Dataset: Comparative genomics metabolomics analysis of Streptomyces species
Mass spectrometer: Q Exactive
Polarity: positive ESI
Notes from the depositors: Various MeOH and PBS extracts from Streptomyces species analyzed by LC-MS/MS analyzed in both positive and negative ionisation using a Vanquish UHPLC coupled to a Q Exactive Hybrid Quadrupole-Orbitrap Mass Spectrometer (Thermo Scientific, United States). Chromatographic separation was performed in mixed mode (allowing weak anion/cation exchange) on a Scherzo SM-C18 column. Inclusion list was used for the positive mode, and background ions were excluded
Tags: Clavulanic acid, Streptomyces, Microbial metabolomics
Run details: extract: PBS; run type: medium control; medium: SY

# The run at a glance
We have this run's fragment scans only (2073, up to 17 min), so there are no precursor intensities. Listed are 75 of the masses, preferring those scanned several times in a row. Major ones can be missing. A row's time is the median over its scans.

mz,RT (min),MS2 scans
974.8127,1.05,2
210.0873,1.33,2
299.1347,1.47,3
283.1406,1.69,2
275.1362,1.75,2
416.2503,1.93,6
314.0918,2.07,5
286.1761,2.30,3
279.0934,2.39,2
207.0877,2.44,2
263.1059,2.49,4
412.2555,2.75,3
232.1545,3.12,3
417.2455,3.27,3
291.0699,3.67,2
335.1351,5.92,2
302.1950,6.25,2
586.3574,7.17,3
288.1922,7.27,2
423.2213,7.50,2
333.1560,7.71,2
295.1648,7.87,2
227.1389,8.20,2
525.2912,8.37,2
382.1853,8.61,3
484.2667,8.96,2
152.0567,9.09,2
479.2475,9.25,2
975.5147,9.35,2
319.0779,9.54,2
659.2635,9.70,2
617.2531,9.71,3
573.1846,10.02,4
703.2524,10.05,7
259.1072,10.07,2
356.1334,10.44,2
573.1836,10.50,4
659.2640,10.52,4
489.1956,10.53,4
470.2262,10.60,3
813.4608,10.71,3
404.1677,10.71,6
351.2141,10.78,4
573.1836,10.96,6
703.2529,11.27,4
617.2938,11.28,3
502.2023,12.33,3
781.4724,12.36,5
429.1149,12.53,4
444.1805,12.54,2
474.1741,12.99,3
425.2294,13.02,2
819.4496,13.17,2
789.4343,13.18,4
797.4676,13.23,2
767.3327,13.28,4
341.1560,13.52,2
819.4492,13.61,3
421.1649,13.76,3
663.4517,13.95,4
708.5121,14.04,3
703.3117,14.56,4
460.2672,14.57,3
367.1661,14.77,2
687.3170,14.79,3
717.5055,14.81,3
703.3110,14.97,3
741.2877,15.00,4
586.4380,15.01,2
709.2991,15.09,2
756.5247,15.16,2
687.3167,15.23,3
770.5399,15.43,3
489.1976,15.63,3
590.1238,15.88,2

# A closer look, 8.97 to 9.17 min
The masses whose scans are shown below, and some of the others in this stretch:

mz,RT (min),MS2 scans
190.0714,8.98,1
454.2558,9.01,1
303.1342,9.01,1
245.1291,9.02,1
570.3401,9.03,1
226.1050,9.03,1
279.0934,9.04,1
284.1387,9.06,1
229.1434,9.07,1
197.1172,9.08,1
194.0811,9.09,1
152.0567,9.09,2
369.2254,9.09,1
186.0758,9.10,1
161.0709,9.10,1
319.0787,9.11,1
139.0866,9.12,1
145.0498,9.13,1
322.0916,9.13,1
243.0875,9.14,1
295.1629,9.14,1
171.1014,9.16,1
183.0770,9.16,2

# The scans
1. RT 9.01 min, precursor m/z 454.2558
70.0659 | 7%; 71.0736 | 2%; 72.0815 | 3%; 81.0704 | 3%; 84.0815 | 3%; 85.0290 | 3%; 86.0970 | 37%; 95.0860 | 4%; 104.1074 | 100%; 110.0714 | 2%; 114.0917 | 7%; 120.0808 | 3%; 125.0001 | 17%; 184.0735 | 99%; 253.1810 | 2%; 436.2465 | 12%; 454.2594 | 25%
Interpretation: Ion C20H41NO8P+, likely [M+H]+ of C20H40NO8P; structure open. Class: Glycerophospholipids.
Fragment ions:
- 70.0659: C4H8N+
- 86.0970: C5H12N+
- 104.1074: C5H14NO+
- 114.0917: C6H12NO+
- 125.0001: C2H6O4P+
- 184.0735: C5H15NO4P+
- 436.2465: C20H39NO7P+ loss of H2O
- 454.2594: precursor

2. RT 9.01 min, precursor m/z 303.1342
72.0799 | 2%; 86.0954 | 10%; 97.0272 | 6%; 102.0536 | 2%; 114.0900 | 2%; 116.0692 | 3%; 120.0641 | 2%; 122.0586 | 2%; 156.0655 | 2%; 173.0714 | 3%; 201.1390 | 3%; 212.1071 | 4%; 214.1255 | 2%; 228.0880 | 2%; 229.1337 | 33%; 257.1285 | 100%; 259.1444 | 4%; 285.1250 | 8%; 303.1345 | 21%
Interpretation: Ion C16H19N2O4+, likely [M+H]+ of C16H18N2O4; structure open.
Structure candidates for C16H18N2O4 [M+H]+, most likely first:
- C=CC1=C(C)C(=CC2=C(C)C(CCC(=O)O)C(=O)N2)NC1=O, p=0.10
- CCC1=C(C)C(=O)NC1=CC1=NC(=O)C(CCC(=O)O)=C1C (in silico), p=0.07
- something else, p=0.83
Fragment ions:
- 229.1337: C14H17N2O+ loss of C2H2O3
- 257.1285: C15H17N2O2+ loss of CH2O2
- 259.1444: C15H19N2O2+ loss of CO2
- 285.1250: C16H17N2O3+ loss of H2O
- 303.1345: precursor

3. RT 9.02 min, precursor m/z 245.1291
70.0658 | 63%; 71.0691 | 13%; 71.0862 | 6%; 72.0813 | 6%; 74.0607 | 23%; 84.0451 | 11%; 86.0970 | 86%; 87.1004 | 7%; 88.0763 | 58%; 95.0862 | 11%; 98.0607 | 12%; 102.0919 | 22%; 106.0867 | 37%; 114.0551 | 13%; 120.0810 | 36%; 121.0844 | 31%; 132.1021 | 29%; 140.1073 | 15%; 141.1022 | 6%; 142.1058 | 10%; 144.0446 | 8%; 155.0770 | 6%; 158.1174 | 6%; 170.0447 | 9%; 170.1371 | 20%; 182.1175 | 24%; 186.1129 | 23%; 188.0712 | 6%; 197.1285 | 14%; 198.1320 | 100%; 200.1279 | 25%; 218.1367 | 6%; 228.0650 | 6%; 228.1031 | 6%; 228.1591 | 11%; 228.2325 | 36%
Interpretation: Best ion formula, uncertain: C14H17N2O2+. This scan alone may not settle the call.
Structure candidates for C14H16N2O2 [M+H]+, most likely first:
- cyclo(L-Phe-D-Pro), O=C1NC(Cc2ccccc2)C(=O)N2CCCC12, p=0.24
- something else, p=0.76
Fragment ions:
- 70.0658: C4H8N+
- 71.0862: C5H11+
- 72.0813: C4H10N+
- 74.0607: C3H8NO+
- 84.0451: C4H6NO+
- 86.0970: C5H12N+
- 88.0763: C4H10NO+
- 95.0862: C7H11+
- 98.0607: C5H8NO+
- 102.0919: C5H12NO+
- 106.0867: C4H12NO2+
- 114.0551: C5H8NO2+
- 120.0810: C8H10N+
- 140.1073: C8H14NO+
- 141.1022: C7H13N2O+
- 144.0446: C9H6NO+
- 188.0712: C11H10NO2+ loss of C3H7N
- 228.1031: C14H14NO2+ loss of NH3

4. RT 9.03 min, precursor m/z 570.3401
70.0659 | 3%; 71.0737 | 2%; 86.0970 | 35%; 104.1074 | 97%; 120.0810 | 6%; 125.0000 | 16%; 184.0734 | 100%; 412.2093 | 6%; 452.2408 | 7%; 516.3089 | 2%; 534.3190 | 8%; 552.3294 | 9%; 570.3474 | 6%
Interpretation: A weak lead: LPC 18:1;O3, C26H52NO10P, [M+H]+.
Fragment ions:
- 86.0970: C5H12N+
- 104.1074: C5H14NO+
- 120.0810: C8H10N+
- 125.0000: C2H6O4P+
- 184.0734: C5H15NO4P+
- 412.2093: C17H35NO8P+
- 452.2408: C20H39NO8P+
- 534.3190: C26H49NO8P+ loss of 2 H2O
- 552.3294: C26H51NO9P+ loss of H2O
- 570.3474: precursor

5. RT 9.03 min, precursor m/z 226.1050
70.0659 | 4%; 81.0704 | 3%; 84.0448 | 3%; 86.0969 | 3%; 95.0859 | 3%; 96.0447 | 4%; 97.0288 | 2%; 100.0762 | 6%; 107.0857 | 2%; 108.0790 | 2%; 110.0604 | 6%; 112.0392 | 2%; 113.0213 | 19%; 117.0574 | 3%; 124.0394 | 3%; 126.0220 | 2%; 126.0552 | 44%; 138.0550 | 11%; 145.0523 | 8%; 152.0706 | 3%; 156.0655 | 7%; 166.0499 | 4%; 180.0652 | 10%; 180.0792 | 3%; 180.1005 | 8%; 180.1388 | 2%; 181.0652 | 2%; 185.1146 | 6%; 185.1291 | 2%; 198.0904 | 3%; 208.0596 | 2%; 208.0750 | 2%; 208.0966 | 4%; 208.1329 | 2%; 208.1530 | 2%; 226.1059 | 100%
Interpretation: Best ion formula, uncertain: C9H17NNaO4+.
Structure candidates for C9H17NO4 [M+Na]+, most likely first:
- CCC(NC(=O)OC(C)(C)C)C(=O)O, p=0.07
- CC(C)(C)OC(=O)NCCCC(=O)O, p=0.03
- something else, p=0.90
Fragment ions:
- 70.0659: C4H8N+
- 81.0704: C6H9+
- 84.0448: C4H6NO+
- 86.0969: C5H12N+
- 95.0859: C7H11+
- 96.0447: C5H6NO+
- 97.0288: C5H5O2+
- 100.0762: C5H10NO+
- 107.0857: C8H11+
- 108.0790: C5H11NNa+
- 110.0604: C6H8NO+
- 112.0392: C5H6NO2+
- 113.0213: C3H6NaO3+
- 124.0394: C6H6NO2+
- 126.0552: C6H8NO2+
- 138.0550: C7H8NO2+
- 152.0706: C8H10NO2+
- 156.0655: C7H10NO3+
- 180.1005: C8H15NNaO2+ loss of CH2O2
- 226.1059: precursor

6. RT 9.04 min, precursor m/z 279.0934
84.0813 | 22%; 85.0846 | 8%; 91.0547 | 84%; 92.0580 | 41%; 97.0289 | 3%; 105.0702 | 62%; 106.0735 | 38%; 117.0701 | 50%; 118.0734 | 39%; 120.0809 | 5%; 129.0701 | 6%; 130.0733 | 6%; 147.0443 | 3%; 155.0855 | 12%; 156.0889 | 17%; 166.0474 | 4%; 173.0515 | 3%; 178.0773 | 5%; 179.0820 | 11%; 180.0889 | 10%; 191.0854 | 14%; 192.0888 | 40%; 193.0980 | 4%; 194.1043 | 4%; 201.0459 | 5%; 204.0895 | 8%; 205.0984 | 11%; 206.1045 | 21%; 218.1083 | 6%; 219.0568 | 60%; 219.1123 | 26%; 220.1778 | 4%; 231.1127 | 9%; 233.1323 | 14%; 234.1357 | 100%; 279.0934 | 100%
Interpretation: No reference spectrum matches. Formula: undetermined. By mass alone: 120.0809 C8H10N+, 84.0813 C5H10N+. Often a marker: 84.0813 (lysine or pipecolate immonium); isomers are possible.

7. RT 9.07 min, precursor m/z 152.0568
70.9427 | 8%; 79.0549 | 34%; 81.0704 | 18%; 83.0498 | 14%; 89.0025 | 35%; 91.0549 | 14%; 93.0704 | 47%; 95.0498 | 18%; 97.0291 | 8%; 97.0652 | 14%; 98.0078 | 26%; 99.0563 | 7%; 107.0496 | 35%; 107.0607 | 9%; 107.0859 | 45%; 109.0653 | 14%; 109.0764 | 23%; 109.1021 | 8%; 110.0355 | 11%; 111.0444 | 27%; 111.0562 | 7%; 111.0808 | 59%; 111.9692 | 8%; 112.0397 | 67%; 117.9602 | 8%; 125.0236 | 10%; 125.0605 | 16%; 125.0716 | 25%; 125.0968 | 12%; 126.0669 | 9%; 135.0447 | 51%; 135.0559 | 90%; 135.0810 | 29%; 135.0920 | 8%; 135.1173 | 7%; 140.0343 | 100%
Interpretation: Best ion formula, uncertain: C5H6N5O+. This spectrum alone may not be enough to confirm it. Some main peaks are unassigned, so the spectrum may be mixed.

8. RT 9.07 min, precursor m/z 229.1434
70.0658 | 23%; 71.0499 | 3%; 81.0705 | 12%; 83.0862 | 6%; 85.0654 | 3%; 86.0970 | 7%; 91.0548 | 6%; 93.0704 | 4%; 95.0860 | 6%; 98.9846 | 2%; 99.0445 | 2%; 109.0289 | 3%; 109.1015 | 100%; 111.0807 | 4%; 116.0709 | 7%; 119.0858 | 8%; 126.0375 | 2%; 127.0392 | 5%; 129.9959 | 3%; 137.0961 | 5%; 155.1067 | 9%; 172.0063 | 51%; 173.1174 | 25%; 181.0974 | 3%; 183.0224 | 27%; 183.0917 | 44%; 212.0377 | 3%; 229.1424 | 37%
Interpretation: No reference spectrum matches. Formula: undetermined. By mass alone: 173.1174 C9H17O3+, 155.1067 C9H15O2+, 137.0961 C9H13O+, 127.0392 C6H7O3+, 109.1015 C8H13+, 95.0860 C7H11+, 86.0970 C5H12N+, 83.0862 C6H11+, 81.0705 C6H9+, 70.0658 C4H8N+. Often a marker: 70.0658 (proline immonium); isomers are possible.

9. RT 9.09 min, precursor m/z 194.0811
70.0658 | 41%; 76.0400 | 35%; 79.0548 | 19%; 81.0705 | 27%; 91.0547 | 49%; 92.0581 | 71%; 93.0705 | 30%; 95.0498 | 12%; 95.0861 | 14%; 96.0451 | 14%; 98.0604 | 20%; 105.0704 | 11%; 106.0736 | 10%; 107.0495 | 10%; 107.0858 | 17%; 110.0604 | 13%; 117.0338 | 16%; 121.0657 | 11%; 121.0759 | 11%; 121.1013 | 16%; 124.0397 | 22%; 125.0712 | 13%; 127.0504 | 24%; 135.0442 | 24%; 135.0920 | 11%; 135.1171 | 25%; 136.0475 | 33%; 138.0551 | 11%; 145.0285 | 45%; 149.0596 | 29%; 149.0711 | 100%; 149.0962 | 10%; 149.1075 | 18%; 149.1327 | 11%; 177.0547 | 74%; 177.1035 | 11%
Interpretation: Ion C10H12NO3+, likely [M+H]+ of C10H11NO3; structure open.
Fragment ions:
- 70.0658: C4H8N+
- 76.0400: C2H6NO2+
- 79.0548: C6H7+
- 81.0705: C6H9+
- 91.0547: C7H7+
- 93.0705: C7H9+
- 95.0498: C6H7O+ loss of C4H5NO2
- 95.0861: C7H11+ loss of C3HNO3
- 96.0451: C5H6NO+ loss of C5H6O2
- 98.0604: C5H8NO+ loss of C5H4O2
- 105.0704: C8H9+ loss of C2H3NO3
- 107.0495: C7H7O+ loss of C3H5NO2
- 107.0858: C8H11+ loss of C2HNO3
- 110.0604: C6H8NO+ loss of C4H4O2
- 117.0338: C8H5O+ loss of C2H7NO2
- 121.0657: C8H9O+ loss of C2H3NO2
- 124.0397: C6H6NO2+ loss of C4H6O
- 135.0442: C8H7O2+ loss of C2H5NO
- 138.0551: C7H8NO2+ loss of C3H4O
- 145.0285: C9H5O2+
- 149.0596: C9H9O2+ loss of CH3NO
- 177.0547: C10H9O3+ loss of NH3

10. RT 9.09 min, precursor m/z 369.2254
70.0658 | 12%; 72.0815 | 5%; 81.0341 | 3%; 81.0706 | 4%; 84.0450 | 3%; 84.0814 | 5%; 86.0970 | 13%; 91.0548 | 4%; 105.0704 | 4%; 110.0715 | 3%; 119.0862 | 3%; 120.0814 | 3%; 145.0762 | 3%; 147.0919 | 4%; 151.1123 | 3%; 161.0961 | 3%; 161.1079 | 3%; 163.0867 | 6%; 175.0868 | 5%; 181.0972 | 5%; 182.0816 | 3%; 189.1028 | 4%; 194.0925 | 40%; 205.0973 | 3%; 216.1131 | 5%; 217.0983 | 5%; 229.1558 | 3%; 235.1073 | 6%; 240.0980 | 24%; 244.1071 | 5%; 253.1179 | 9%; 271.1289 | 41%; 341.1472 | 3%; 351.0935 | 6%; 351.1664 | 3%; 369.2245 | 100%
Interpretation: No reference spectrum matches. Formula: undetermined. By mass alone: 161.1079 C10H13N2+, 151.1123 C10H15O+, 147.0919 C9H11N2+, 145.0762 C9H9N2+, 120.0814 C8H10N+, 119.0862 C9H11+, 110.0715 C5H8N3+, 105.0704 C8H9+, 91.0548 C7H7+, 86.0970 C5H12N+, 84.0814 C5H10N+, 84.0450 C4H6NO+, 81.0706 C6H9+, 81.0341 C5H5O+, 72.0815 C4H10N+, 70.0658 C4H8N+. Often a marker: 86.0970 (leucine or isoleucine immonium), 70.0658 (proline immonium); isomers are possible.

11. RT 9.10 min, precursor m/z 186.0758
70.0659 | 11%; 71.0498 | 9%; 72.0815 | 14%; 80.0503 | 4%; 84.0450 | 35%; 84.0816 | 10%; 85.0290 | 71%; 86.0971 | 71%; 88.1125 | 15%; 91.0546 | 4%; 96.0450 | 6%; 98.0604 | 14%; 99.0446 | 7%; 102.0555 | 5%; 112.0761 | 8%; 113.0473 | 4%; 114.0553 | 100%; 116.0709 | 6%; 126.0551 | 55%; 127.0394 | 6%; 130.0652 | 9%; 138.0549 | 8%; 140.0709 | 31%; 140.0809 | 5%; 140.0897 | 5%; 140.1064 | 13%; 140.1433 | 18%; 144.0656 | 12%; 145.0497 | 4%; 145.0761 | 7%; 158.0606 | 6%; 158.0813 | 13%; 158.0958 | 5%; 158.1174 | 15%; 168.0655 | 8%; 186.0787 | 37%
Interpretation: Composition C8H12NO4+; not identified further.
Fragment ions:
- 70.0659: C4H8N+
- 71.0498: C4H7O+
- 72.0815: C4H10N+
- 84.0450: C4H6NO+
- 84.0816: C5H10N+
- 85.0290: C4H5O2+
- 86.0971: C5H12N+ loss of C3O4
- 91.0546: C7H7+ loss of CH5NO4
- 96.0450: C5H6NO+ loss of C3H6O3
- 98.0604: C5H8NO+ loss of C3H4O3
- 99.0446: C5H7O2+ loss of C3H5NO2
- 102.0555: C4H8NO2+ loss of C4H4O2
- 112.0761: C6H10NO+ loss of C2H2O3
- 114.0553: C5H8NO2+ loss of C3H4O2
- 116.0709: C5H10NO2+ loss of C3H2O2
- 126.0551: C6H8NO2+ loss of C2H4O2
- 127.0394: C6H7O3+ loss of C2H5NO
- 138.0549: C7H8NO2+ loss of CH4O2
- 140.0709: C7H10NO2+ loss of CH2O2
- 144.0656: C6H10NO3+ loss of C2H2O
- 145.0497: C6H9O4+ loss of C2H3N
- 158.0813: C7H12NO3+ loss of CO
- 168.0655: C8H10NO3+ loss of H2O

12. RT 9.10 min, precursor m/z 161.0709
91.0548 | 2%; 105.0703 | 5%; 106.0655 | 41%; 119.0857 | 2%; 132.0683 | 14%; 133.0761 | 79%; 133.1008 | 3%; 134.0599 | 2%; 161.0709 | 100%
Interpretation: Ion C9H9N2O+, likely [M+H]+ of C9H8N2O; structure open.
Structure candidates for C9H8N2O [M+H]+, most likely first:
- N-(1H-indol-3-yl)formamide, O=CNc1c[nH]c2ccccc12, p=0.20
- 4-(1,3-oxazol-5-yl)aniline, Nc1ccc(-c2cnco2)cc1, p=0.04
- something else, p=0.76
Fragment ions:
- 105.0703: C8H9+ loss of CN2O
- 106.0655: C7H8N+ loss of C2HNO
- 132.0683: C8H8N2+•
- 133.0761: C8H9N2+ loss of CO
- 161.0709: precursor

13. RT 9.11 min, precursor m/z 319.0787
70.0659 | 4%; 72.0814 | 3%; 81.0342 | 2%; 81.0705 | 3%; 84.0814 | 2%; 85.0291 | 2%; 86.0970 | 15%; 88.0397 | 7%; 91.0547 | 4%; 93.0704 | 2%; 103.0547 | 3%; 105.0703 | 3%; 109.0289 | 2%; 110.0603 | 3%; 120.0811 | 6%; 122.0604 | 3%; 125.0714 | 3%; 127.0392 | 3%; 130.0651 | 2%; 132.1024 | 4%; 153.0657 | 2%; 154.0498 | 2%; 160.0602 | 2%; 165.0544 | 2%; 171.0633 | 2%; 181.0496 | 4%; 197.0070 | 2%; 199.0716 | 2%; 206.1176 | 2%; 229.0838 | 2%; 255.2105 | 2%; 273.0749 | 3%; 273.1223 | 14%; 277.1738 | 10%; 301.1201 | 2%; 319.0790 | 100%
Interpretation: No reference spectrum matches. Formula: undetermined. Precursor loses CH2O2 to 273.0749. By mass alone: 154.0498 C7H8NO3+, 130.0651 C9H8N+, 127.0392 C6H7O3+, 125.0714 C6H9N2O+, 122.0604 C7H8NO+, 110.0603 C6H8NO+, 109.0289 C6H5O2+, 105.0703 C8H9+, 103.0547 C8H7+, 93.0704 C7H9+, 91.0547 C7H7+, 88.0397 C3H6NO2+, 86.0970 C5H12N+, 85.0291 C4H5O2+, 84.0814 C5H10N+, 81.0705 C6H9+, 81.0342 C5H5O+, 72.0814 C4H10N+. Often a marker: 130.0651 (indole methylene), 91.0547 (benzyl or tropylium), 86.0970 (leucine or isoleucine immonium); isomers are possible.

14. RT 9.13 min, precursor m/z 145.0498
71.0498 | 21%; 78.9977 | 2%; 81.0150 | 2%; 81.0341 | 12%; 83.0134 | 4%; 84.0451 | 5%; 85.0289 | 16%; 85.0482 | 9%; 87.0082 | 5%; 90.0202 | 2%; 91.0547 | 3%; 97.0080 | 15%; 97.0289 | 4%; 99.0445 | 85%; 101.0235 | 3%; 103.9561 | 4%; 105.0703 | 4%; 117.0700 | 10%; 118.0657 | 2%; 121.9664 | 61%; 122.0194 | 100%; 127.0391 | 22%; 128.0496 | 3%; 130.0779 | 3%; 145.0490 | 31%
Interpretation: Composition C6H9O4+; not identified further. This scan alone may not settle the call.

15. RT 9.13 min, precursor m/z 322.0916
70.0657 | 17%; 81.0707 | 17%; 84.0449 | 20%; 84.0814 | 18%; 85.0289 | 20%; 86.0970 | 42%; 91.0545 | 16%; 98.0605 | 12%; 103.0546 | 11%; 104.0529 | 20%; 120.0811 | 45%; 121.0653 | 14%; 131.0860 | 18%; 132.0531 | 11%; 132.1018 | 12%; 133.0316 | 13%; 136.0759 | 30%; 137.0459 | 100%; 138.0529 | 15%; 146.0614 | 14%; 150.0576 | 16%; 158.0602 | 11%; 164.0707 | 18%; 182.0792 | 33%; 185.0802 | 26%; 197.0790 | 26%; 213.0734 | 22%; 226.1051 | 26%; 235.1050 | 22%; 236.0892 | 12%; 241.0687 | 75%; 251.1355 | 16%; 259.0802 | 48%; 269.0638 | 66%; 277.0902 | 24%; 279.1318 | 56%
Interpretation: Composition C15H16NO7+; not identified further. This scan alone may not settle the call.

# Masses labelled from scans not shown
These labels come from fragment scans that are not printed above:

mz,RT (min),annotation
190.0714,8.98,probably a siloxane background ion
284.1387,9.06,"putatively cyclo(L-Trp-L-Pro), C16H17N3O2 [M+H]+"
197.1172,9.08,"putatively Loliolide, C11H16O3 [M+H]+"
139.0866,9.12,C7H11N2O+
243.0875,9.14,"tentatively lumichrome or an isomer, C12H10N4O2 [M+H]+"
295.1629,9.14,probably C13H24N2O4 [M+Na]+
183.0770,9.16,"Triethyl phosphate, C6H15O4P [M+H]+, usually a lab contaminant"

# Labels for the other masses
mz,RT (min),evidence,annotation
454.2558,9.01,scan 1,probably C20H40NO8P [M+H]+
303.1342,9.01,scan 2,probably C16H18N2O4 [M+H]+
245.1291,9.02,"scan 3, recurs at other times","tentatively C14H17N2O2+ (perhaps background, or a peak's tail)"
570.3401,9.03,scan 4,"tentatively LPC 18:1;O3, C26H52NO10P [M+H]+"
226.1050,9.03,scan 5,tentatively C9H17NNaO4+
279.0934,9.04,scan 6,unlabelled
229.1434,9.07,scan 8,unlabelled
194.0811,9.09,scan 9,probably C10H11NO3 [M+H]+
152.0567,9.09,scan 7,tentatively C5H6N5O+ (the spectrum may be mixed)
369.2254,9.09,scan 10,unlabelled
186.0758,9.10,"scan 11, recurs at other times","C8H12NO4+ (perhaps background, or a peak's tail)"
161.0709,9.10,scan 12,probably C9H8N2O [M+H]+
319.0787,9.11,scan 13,unlabelled
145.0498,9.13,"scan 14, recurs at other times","probably C6H9O4+ (perhaps background, or a peak's tail)"
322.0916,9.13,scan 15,probably C15H16NO7+
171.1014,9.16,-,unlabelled